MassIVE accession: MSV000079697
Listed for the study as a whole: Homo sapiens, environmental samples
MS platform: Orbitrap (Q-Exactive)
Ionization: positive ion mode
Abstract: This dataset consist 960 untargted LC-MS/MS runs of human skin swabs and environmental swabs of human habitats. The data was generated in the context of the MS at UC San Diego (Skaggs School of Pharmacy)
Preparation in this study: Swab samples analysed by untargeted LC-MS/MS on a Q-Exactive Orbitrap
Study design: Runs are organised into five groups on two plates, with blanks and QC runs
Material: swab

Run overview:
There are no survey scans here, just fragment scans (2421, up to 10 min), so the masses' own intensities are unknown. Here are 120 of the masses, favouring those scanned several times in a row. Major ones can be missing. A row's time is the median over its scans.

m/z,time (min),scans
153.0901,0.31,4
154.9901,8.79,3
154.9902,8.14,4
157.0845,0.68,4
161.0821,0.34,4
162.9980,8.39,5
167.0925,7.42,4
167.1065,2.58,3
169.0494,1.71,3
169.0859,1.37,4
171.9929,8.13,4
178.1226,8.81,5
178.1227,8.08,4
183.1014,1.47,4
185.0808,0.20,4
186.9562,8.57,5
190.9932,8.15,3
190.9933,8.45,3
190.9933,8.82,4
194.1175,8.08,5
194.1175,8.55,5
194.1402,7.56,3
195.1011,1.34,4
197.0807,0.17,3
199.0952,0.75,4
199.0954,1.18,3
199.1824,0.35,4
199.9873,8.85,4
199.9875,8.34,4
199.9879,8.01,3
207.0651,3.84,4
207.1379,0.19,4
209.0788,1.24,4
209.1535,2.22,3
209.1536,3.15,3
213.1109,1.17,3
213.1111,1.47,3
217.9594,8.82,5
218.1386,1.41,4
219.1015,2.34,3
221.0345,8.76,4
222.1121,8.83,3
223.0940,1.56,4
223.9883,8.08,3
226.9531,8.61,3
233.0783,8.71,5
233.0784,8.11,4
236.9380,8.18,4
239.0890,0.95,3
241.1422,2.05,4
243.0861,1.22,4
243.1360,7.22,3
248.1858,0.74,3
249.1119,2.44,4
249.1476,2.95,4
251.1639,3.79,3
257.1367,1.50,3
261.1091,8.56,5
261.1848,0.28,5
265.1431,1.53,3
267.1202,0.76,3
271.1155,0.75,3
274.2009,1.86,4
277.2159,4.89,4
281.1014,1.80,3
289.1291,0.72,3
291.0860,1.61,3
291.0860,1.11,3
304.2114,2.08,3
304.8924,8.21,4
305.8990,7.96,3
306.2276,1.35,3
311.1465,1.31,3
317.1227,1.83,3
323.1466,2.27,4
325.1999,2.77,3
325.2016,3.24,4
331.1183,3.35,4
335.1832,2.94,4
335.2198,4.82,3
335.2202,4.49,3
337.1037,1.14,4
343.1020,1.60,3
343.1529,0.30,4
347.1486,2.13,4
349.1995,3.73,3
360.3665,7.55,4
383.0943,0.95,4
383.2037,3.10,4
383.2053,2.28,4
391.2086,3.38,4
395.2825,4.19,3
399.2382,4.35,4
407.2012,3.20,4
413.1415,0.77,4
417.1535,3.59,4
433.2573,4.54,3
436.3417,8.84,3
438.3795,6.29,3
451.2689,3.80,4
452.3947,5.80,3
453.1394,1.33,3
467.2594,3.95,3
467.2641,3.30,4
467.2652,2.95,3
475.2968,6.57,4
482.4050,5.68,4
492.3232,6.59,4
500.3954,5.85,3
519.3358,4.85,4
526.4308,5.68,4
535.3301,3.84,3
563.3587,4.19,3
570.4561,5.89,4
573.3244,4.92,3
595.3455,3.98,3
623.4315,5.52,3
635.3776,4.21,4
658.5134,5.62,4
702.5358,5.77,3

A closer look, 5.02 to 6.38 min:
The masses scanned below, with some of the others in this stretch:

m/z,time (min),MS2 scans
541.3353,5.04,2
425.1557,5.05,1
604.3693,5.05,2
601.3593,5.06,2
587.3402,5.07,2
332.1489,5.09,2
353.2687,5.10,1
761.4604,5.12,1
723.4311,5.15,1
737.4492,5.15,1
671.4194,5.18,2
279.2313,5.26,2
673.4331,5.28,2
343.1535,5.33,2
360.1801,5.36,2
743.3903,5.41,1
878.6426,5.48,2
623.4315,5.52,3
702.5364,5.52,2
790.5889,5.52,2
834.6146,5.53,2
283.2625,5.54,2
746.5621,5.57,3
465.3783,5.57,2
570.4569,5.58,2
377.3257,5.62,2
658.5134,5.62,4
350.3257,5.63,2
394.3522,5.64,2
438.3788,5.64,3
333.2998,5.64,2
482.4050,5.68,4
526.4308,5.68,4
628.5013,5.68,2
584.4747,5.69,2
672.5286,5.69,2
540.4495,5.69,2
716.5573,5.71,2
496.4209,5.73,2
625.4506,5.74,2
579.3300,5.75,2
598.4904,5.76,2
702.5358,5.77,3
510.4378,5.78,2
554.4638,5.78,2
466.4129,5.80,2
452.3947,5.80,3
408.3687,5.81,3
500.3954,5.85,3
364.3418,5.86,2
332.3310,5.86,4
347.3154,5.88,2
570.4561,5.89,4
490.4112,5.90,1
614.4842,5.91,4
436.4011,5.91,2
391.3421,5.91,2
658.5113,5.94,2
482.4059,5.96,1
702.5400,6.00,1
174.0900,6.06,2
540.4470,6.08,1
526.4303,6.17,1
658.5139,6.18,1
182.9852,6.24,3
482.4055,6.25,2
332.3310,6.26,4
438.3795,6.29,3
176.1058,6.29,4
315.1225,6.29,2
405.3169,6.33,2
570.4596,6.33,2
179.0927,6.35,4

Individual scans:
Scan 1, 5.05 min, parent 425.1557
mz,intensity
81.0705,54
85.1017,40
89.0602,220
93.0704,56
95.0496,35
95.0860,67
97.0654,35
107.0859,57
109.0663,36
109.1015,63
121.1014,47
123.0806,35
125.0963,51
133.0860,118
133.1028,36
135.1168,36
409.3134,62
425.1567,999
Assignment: Best ion formula, uncertain: C22H26NaO7+. This ion alone may not settle the call. Estimated probability 0.64.
Assigned peaks: 425.1567 C22H26NaO7+ precursor | 135.1168 C10H15+ | 109.1015 C8H13+ | 107.0859 C8H11+ | 97.0654 C6H9O+ | 95.0860 C7H11+ | 95.0496 C6H7O+ | 93.0704 C7H9+ | 89.0602 C4H9O2+ | 85.1017 C6H13+ | 81.0705 C6H9+

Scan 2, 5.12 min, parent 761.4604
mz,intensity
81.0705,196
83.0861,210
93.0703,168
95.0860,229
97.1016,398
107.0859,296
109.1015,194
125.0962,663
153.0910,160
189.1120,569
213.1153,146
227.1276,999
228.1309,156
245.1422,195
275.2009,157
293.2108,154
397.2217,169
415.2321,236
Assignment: Low-mass fragments fit 109.1015 C8H13+, 107.0859 C8H11+, 97.1016 C7H13+, 95.0860 C7H11+, 93.0703 C7H9+, 83.0861 C6H11+, 81.0705 C6H9+.

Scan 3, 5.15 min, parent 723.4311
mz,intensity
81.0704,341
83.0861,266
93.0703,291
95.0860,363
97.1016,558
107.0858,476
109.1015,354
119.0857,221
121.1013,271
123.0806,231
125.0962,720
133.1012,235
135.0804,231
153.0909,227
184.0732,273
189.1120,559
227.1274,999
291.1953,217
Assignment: Formula candidates: C39H63O12+, score 0.68. If right, neutral C39H62O12, [M+H]+. Under C39H63O12+: fragments: 291.1953 C18H27O3+, 227.1274 C12H19O4+, 189.1120 C9H17O4+, 119.0857 C9H11+, 109.1015 C8H13+, 107.0858 C8H11+, 97.1016 C7H13+, 95.0860 C7H11+, 93.0703 C7H9+, 83.0861 C6H11+, 81.0704 C6H9+.

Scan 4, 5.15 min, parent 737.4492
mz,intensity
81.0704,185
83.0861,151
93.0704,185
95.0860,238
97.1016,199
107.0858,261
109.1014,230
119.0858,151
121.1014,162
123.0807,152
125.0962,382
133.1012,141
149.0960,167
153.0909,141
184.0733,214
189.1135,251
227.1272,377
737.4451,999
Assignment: Low-mass fragments fit 119.0858 C9H11+, 109.1014 C8H13+, 107.0858 C8H11+, 97.1016 C7H13+, 95.0860 C7H11+, 93.0704 C7H9+, 83.0861 C6H11+, 81.0704 C6H9+. Formula candidates: C40H65O12+, score 0.16.

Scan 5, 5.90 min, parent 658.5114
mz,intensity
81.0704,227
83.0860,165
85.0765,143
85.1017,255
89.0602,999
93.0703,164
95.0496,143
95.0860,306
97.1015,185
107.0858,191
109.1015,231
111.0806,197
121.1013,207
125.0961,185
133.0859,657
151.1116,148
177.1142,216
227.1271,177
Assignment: Best ion formula, uncertain: C33H72NO11+. A better scan would help confirm this. Estimated probability 0.55.
Assigned peaks: 227.1271 C12H19O4+ | 177.1142 C11H15NO+• | 151.1116 C10H15O+ | 111.0806 C7H11O+ | 109.1015 C8H13+ | 107.0858 C8H11+ | 97.1015 C7H13+ | 95.0860 C7H11+ | 95.0496 C6H7O+ | 93.0703 C7H9+ | 89.0602 C4H9O2+ | 85.1017 C6H13+ | 83.0860 C6H11+ | 81.0704 C6H9+

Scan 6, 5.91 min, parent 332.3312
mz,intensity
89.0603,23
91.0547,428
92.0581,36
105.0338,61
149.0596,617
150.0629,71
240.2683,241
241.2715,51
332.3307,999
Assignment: Composition C23H42N+; not identified further.

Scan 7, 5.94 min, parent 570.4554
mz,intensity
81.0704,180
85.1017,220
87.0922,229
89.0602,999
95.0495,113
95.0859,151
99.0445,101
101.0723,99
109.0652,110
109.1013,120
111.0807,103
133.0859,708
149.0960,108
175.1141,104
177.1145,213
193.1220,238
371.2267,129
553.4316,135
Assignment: Best ion formula, uncertain: C29H64NO9+. A better scan would help confirm this. Estimated probability 0.71.
Assigned peaks: 553.4316 C29H61O9+ (loss of NH3) | 371.2267 C16H35O9+ (loss of C13H29N) | 193.1220 C12H17O2+ | 177.1145 C11H15NO+• | 111.0807 C7H11O+ | 109.1013 C8H13+ | 109.0652 C7H9O+ | 99.0445 C5H7O2+ | 95.0859 C7H11+ | 95.0495 C6H7O+ | 89.0602 C4H9O2+ | 85.1017 C6H13+ | 81.0704 C6H9+

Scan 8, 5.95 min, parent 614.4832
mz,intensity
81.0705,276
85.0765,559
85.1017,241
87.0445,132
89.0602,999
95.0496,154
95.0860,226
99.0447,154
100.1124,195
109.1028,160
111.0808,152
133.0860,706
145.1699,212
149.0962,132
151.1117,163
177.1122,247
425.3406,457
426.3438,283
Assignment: Likely formula C31H64O10 ([M+NH4]+, ion C31H68NO10+). Estimated probability 0.75.
Structure candidates for C31H64O10 [M+NH4]+, most likely first: CCCCCCCCCCCCCOCCOCCOCCOCCOCCOCCOCCOCCOCCO 0.20 | other 0.80
Assigned peaks: 177.1122 C8H17O4+ | 151.1117 C10H15O+ | 111.0808 C7H11O+ | 99.0447 C5H7O2+ | 95.0860 C7H11+ | 95.0496 C6H7O+ | 89.0602 C4H9O2+ | 87.0445 C4H7O2+ | 85.1017 C6H13+ | 81.0705 C6H9+

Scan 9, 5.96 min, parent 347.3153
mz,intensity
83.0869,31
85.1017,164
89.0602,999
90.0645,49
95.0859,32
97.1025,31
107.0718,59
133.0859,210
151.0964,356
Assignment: Likely 2-[2-(2-tetradecoxyethoxy)ethoxy]ethanol, CCCCCCCCCCCCCCOCCOCCOCCO or a close isomer (C20H42O4, [M+H]+). Estimated probability 0.72. Class: Organooxygen compounds.
Assigned peaks: 151.0964 C6H15O4+ (loss of C14H28) | 85.1017 C6H13+

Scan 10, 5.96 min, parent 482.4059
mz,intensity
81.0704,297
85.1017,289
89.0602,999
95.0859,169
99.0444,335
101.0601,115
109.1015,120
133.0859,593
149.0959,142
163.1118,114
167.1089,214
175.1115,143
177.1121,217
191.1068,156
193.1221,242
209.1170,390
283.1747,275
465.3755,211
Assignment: Likely formula C25H52O7 ([M+NH4]+, ion C25H56NO7+). A better scan would help confirm this. Estimated probability 0.79.
Structure candidates for C25H52O7 [M+NH4]+, most likely first: CCCCCCCCCCCCCOCCOCCOCCOCCOCCOCCO 0.28 | CC(C)CCCCCCCCCCOCCOCCOCCOCCOCCOCCO 0.09 | other 0.63
Assigned peaks: 283.1747 C12H27O7+ (loss of C13H29N) | 209.1170 C12H17O3+ | 193.1221 C12H17O2+ | 191.1068 C12H15O2+ | 175.1115 C12H15O+ | 163.1118 C11H15O+ | 109.1015 C8H13+ | 101.0601 C5H9O2+ | 99.0444 C5H7O2+ | 95.0859 C7H11+ | 85.1017 C6H13+ | 81.0704 C6H9+

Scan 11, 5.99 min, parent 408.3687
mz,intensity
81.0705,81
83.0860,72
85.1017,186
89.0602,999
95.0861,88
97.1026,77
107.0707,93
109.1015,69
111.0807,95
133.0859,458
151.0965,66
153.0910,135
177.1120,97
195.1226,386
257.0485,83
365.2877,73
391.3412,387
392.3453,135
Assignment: [M+NH4]+ of C22H46O5; a weak lead is 2-[2-[2-(2-tetradecoxyethoxy)ethoxy]ethoxy]ethanol, CCCCCCCCCCCCCCOCCOCCOCCOCCO or something close to it. Estimated probability 0.67. Class: Organooxygen compounds.
Assigned peaks: 391.3412 C22H47O5+ (loss of NH3) | 195.1226 C8H19O5+ | 151.0965 C6H15O4+ | 111.0807 C7H11O+ | 109.1015 C8H13+ | 107.0707 C4H11O3+ | 95.0861 C7H11+ | 85.1017 C6H13+ | 83.0860 C6H11+ | 81.0705 C6H9+

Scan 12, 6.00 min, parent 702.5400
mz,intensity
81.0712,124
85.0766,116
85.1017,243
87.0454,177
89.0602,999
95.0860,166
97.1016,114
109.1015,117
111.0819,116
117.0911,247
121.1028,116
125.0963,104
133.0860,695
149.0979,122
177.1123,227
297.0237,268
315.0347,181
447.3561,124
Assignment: Low-mass fragments fit 117.0911 C6H13O2+, 109.1015 C8H13+, 97.1016 C7H13+, 95.0860 C7H11+, 89.0602 C4H9O2+, 85.1017 C6H13+, 85.0766 C4H9N2+. Often a marker: 89.0602 (polyethylene glycol unit); isomers are possible.

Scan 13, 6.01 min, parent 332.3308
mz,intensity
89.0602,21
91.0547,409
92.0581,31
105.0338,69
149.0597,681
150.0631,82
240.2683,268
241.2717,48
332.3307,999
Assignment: Composition C23H42N+; not identified further.

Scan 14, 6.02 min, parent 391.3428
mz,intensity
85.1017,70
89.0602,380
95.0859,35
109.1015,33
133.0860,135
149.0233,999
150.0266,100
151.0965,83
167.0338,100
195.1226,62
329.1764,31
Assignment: Composition C22H47O5+; not identified further. Possibly formed in the source.

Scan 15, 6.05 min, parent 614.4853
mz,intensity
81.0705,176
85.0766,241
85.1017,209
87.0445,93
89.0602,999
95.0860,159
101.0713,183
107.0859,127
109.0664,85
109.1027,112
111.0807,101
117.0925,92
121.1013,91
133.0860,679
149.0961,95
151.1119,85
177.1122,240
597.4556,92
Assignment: Likely formula C31H64O10 ([M+NH4]+, ion C31H68NO10+). A better scan would help confirm this. Estimated probability 0.85.
Structure candidates for C31H64O10 [M+NH4]+, most likely first: CCCCCCCCCCCCCOCCOCCOCCOCCOCCOCCOCCOCCOCCO 0.34 | CC(C)CCCCCCCCCCOCCOCCOCCOCCOCCOCCOCCOCCOCCO 0.09 | other 0.57
Assigned peaks: 597.4556 C31H65O10+ (loss of NH3) | 177.1122 C8H17O4+ | 151.1119 C10H15O+ | 111.0807 C7H11O+ | 107.0859 C8H11+ | 95.0860 C7H11+ | 89.0602 C4H9O2+ | 87.0445 C4H7O2+ | 85.1017 C6H13+ | 81.0705 C6H9+

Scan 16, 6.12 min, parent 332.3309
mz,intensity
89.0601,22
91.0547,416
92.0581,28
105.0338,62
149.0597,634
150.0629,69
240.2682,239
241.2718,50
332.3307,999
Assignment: Composition C23H42N+; not identified further.

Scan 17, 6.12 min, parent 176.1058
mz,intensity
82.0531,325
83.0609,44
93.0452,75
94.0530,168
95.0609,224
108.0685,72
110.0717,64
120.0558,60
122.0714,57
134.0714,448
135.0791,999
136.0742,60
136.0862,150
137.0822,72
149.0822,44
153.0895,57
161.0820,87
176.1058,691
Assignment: Best ion formula, uncertain: C11H14NO+. A better scan would help confirm this.

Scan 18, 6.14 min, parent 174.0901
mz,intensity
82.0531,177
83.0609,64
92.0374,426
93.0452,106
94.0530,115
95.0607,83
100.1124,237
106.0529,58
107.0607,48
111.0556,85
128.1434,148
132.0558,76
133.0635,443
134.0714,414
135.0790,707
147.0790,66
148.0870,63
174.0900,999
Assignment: Low-mass fragments fit 134.0714 C7H8N3+, 132.0558 C7H6N3+, 107.0607 C6H7N2+.

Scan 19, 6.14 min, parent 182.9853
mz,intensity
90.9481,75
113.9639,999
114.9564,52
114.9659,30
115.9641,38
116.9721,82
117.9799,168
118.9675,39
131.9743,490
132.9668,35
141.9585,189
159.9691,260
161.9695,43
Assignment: Likely inorganic or metal-containing ion. Estimated probability 0.80.

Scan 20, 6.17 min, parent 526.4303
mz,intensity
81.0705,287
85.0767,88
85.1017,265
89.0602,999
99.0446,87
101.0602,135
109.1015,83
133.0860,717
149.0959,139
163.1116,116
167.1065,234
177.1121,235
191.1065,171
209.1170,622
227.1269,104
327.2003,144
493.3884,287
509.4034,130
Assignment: Likely formula C27H56O8 ([M+NH4]+, ion C27H60NO8+). Estimated probability 0.80. Class: Organooxygen compounds.
Structure candidates for C27H56O8 [M+NH4]+, most likely first: CCCCCCCCCCCCCOCCOCCOCCOCCOCCOCCOCCO 0.17 | CC(C)CCCCCCCCCCOCCOCCOCCOCCOCCOCCOCCO 0.05 | other 0.78
Assigned peaks: 509.4034 C27H57O8+ (loss of NH3) | 327.2003 C14H31O8+ (loss of C13H29N) | 209.1170 C12H17O3+ | 191.1065 C12H15O2+ | 167.1065 C10H15O2+ | 163.1116 C11H15O+ | 109.1015 C8H13+ | 101.0602 C5H9O2+ | 99.0446 C5H7O2+ | 85.1017 C6H13+ | 81.0705 C6H9+

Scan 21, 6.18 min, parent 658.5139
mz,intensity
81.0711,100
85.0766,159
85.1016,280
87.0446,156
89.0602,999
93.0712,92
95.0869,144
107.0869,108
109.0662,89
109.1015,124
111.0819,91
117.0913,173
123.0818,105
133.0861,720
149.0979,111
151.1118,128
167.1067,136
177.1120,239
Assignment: Best ion formula, uncertain: C33H72NO11+. Estimated probability 0.56.
Structure candidates for C33H68O11 [M+NH4]+, most likely first: C13-Alcohol-10-ethoxylate, CCCCCCCCCCCCCOCCOCCOCCOCCOCCOCCOCCOCCOCCOCCO 0.25 | CC(C)CCCCCCCCCCOCCOCCOCCOCCOCCOCCOCCOCCOCCOCCO 0.03 | other 0.72
Assigned peaks: 177.1120 C8H17O4+ | 167.1067 C10H15O2+ | 151.1118 C10H15O+ | 117.0913 C6H13O2+ | 109.1015 C8H13+ | 89.0602 C4H9O2+ | 87.0446 C4H7O2+ | 85.1016 C6H13+

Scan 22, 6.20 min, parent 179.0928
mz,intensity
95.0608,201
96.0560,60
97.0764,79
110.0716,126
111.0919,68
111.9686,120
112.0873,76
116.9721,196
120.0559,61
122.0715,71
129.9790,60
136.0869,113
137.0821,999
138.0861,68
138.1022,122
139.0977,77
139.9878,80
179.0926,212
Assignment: Likely formula C8H10N4O ([M+H]+, ion C8H11N4O+). Estimated probability 0.83.
Assigned peaks: 179.0926 C8H11N4O+ precursor | 137.0821 C6H9N4+ (loss of C2H2O) | 136.0869 C7H10N3+ (loss of HNCO) | 122.0715 C6H8N3+ (loss of C2H3NO) | 120.0559 C6H6N3+ (loss of C2H5NO) | 112.0873 C5H10N3+ (loss of C3HNO) | 111.0919 C6H11N2+ (loss of C2N2O) | 110.0716 C5H8N3+ (loss of C3H3NO) | 97.0764 C5H9N2+ (loss of C3H2N2O) | 96.0560 C4H6N3+ (loss of C4H5NO) | 95.0608 C5H7N2+ (loss of C3H4N2O)

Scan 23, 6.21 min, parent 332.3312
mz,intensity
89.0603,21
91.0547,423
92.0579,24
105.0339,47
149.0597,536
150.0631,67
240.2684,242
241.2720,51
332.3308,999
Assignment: Composition C23H42N+; not identified further. Estimated probability 1.00. Class: Benzene and substituted derivatives.
Assigned peaks: 332.3308 C23H42N+ precursor | 240.2684 C16H34N+ (loss of C7H8) | 91.0547 C7H7+

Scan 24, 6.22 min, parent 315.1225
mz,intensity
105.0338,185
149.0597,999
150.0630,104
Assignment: Likely Diethylene glycol dibenzoate, O=C(OCCOCCOC(=O)c1ccccc1)c1ccccc1 or a close isomer (C18H18O5, [M+H]+). Estimated probability 0.89.
Structure candidates for C18H18O5 [M+H]+, most likely first: Diethylene glycol dibenzoate, O=C(OCCOCCOC(=O)c1ccccc1)c1ccccc1 0.42 | other 0.58
Assigned peaks: 149.0597 C9H9O2+ (loss of C9H10O3) | 105.0338 C7H5O+

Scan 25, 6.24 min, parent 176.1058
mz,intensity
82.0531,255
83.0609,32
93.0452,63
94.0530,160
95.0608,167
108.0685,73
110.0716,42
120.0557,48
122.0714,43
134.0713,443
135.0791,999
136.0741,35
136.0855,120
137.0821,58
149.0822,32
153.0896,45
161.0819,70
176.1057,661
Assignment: Low-mass fragments fit 134.0713 C7H8N3+.

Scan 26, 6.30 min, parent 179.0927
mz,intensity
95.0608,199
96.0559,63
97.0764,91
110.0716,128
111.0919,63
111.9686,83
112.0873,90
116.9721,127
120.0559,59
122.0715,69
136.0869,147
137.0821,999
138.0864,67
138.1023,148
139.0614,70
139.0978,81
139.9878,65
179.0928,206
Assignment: Likely formula C8H10N4O ([M+H]+, ion C8H11N4O+). Estimated probability 0.84.
Assigned peaks: 179.0928 C8H11N4O+ precursor | 139.0614 C5H7N4O+ (loss of C3H4) | 137.0821 C6H9N4+ (loss of C2H2O) | 136.0869 C7H10N3+ (loss of HNCO) | 122.0715 C6H8N3+ (loss of C2H3NO) | 120.0559 C6H6N3+ (loss of C2H5NO) | 112.0873 C5H10N3+ (loss of C3HNO) | 111.0919 C6H11N2+ (loss of C2N2O) | 110.0716 C5H8N3+ (loss of C3H3NO) | 97.0764 C5H9N2+ (loss of C3H2N2O) | 96.0559 C4H6N3+ (loss of C4H5NO) | 95.0608 C5H7N2+ (loss of C3H4N2O)

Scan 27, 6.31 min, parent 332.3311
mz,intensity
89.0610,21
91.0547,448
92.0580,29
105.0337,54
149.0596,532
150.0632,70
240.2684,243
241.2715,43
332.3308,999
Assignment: Composition C23H42N+; not identified further. Estimated probability 1.00. Class: Benzene and substituted derivatives.
Assigned peaks: 332.3308 C23H42N+ precursor | 240.2684 C16H34N+ (loss of C7H8) | 91.0547 C7H7+

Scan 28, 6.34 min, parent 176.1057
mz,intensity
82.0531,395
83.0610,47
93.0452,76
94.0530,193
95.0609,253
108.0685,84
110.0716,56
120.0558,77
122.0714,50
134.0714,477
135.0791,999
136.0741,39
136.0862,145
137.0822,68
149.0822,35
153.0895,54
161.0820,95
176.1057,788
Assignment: Low-mass fragments fit 134.0714 C7H8N3+, 120.0558 C6H6N3+.

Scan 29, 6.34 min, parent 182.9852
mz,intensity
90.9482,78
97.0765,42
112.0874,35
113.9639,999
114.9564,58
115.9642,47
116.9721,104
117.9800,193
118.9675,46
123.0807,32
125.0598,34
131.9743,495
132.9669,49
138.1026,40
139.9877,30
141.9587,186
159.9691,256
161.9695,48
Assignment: Likely inorganic or metal-containing ion. Estimated probability 0.80.

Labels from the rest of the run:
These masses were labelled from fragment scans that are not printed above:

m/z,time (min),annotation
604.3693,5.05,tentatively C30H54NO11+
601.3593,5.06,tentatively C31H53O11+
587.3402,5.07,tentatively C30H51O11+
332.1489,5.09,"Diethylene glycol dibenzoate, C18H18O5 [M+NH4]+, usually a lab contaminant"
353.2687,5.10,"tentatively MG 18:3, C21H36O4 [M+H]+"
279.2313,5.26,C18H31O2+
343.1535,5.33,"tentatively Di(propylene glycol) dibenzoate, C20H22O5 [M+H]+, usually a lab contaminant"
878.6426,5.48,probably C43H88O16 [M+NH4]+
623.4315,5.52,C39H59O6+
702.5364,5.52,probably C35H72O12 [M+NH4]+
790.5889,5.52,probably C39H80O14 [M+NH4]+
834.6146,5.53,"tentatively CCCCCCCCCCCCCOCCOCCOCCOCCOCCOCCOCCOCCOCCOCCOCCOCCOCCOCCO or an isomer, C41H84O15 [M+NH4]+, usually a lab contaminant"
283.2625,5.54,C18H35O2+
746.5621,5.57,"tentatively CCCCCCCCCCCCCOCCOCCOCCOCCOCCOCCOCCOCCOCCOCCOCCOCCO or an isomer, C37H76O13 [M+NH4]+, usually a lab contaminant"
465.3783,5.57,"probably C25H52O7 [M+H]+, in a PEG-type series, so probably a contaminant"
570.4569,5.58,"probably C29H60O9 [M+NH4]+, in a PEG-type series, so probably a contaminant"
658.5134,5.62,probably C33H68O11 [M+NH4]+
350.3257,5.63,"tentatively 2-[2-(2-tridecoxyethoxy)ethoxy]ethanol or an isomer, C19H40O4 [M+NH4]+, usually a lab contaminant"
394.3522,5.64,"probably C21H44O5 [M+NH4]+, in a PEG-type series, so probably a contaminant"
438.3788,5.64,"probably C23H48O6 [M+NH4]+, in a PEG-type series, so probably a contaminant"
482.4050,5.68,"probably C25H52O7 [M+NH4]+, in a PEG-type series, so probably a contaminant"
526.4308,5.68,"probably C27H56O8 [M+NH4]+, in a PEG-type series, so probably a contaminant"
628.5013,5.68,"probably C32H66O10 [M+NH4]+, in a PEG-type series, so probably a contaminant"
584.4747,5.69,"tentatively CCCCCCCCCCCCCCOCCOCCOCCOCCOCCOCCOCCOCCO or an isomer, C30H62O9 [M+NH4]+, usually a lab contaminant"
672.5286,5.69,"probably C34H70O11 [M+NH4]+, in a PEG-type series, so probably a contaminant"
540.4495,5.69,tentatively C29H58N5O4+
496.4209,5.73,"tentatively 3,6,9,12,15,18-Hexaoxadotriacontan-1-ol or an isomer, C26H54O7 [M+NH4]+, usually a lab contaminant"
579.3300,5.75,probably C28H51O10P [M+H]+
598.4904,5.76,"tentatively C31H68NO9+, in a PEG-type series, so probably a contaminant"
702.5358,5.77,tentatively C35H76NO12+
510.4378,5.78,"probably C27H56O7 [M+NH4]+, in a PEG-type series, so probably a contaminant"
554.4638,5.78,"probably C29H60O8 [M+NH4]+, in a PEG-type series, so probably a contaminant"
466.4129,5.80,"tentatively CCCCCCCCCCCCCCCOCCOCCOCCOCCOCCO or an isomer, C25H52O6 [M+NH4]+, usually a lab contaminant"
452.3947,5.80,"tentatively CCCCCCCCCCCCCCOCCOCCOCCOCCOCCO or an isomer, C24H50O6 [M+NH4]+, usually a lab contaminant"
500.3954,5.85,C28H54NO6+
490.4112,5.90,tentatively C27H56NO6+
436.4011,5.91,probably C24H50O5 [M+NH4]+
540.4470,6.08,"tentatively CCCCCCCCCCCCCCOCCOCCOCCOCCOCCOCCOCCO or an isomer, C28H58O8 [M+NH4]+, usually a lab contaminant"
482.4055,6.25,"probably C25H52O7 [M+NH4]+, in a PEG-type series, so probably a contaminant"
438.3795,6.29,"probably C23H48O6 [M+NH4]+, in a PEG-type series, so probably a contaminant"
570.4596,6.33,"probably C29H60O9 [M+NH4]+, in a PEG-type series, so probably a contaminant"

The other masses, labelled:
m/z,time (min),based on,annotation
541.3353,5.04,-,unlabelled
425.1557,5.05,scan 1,tentatively C22H26NaO7+
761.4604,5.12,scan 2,unlabelled
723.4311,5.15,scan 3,unlabelled
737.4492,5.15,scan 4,unlabelled
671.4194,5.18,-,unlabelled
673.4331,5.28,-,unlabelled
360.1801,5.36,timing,"probably [M+NH4]+ of the molecule that gives 343.1535 (tentatively Di(propylene glycol) dibenzoate), usually a lab contaminant"
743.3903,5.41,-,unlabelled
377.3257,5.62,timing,"probably [M+H]+ of the molecule that gives 394.3522 (C21H44O5), in a PEG-type series, so probably a contaminant"
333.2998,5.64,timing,"probably [M+H]+ of the molecule that gives 350.3257 (tentatively 2-[2-(2-tridecoxyethoxy)ethoxy]ethanol or an isomer), usually a lab contaminant"
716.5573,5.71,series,"probably an ethoxylated polymer, one of a series 44.026 Da apart in neutral mass"
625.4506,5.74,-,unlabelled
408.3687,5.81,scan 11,"tentatively 2-[2-[2-(2-tetradecoxyethoxy)ethoxy]ethoxy]ethanol or an isomer, C22H46O5 [M+NH4]+, usually a lab contaminant"
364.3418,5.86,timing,"probably [M+NH4]+ of the molecule that gives 347.3154 (likely 2-[2-(2-tetradecoxyethoxy)ethoxy]ethanol or an isomer), usually a lab contaminant"
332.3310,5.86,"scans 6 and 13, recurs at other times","probably C23H42N+ (perhaps background, or a peak's tail)"
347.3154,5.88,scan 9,"likely 2-[2-(2-tetradecoxyethoxy)ethoxy]ethanol or an isomer, C20H42O4 [M+H]+, usually a lab contaminant"
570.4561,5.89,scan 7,"tentatively C29H64NO9+, in a PEG-type series, so probably a contaminant"
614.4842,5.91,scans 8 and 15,probably C31H64O10 [M+NH4]+
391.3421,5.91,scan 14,probably C22H47O5+
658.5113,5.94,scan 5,tentatively C33H72NO11+
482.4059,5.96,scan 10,"probably C25H52O7 [M+NH4]+, in a PEG-type series, so probably a contaminant"
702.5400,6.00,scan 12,unlabelled
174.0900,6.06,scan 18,unlabelled
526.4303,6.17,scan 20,"probably C27H56O8 [M+NH4]+, in a PEG-type series, so probably a contaminant"
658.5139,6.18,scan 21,tentatively C33H72NO11+
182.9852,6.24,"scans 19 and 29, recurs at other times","probably an inorganic or metal-containing ion (perhaps background, or a peak's tail)"
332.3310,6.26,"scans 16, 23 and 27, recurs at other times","probably C23H42N+ (perhaps background, or a peak's tail)"
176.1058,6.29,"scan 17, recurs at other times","tentatively C11H14NO+ (perhaps background, or a peak's tail)"
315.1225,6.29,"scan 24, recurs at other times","likely Diethylene glycol dibenzoate or an isomer, C18H18O5 [M+H]+, usually a lab contaminant (perhaps background, or a peak's tail)"
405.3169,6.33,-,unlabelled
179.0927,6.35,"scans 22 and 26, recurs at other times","probably C8H10N4O [M+H]+ (perhaps background, or a peak's tail)"

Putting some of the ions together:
- At 5.33 min, 2 masses probably come from one molecule, tentatively Di(propylene glycol) dibenzoate (C20H22O5), usually a lab contaminant: 343.1535 [M+H]+ and 360.1801 [M+NH4]+.
- At 5.63 min, 2 masses probably come from one molecule, tentatively 2-[2-(2-tridecoxyethoxy)ethoxy]ethanol or an isomer (C19H40O4), usually a lab contaminant: 350.3257 [M+NH4]+ and 333.2998 [M+H]+.
- At 5.64 min, 2 masses probably come from one molecule, C21H44O5, in a PEG-type series, so probably a contaminant: 394.3522 [M+NH4]+ and 377.3257 [M+H]+.
- At 5.88 min, 2 masses probably come from one molecule, likely 2-[2-(2-tetradecoxyethoxy)ethoxy]ethanol or an isomer (C20H42O4), usually a lab contaminant: 347.3154 [M+H]+ and 364.3418 [M+NH4]+.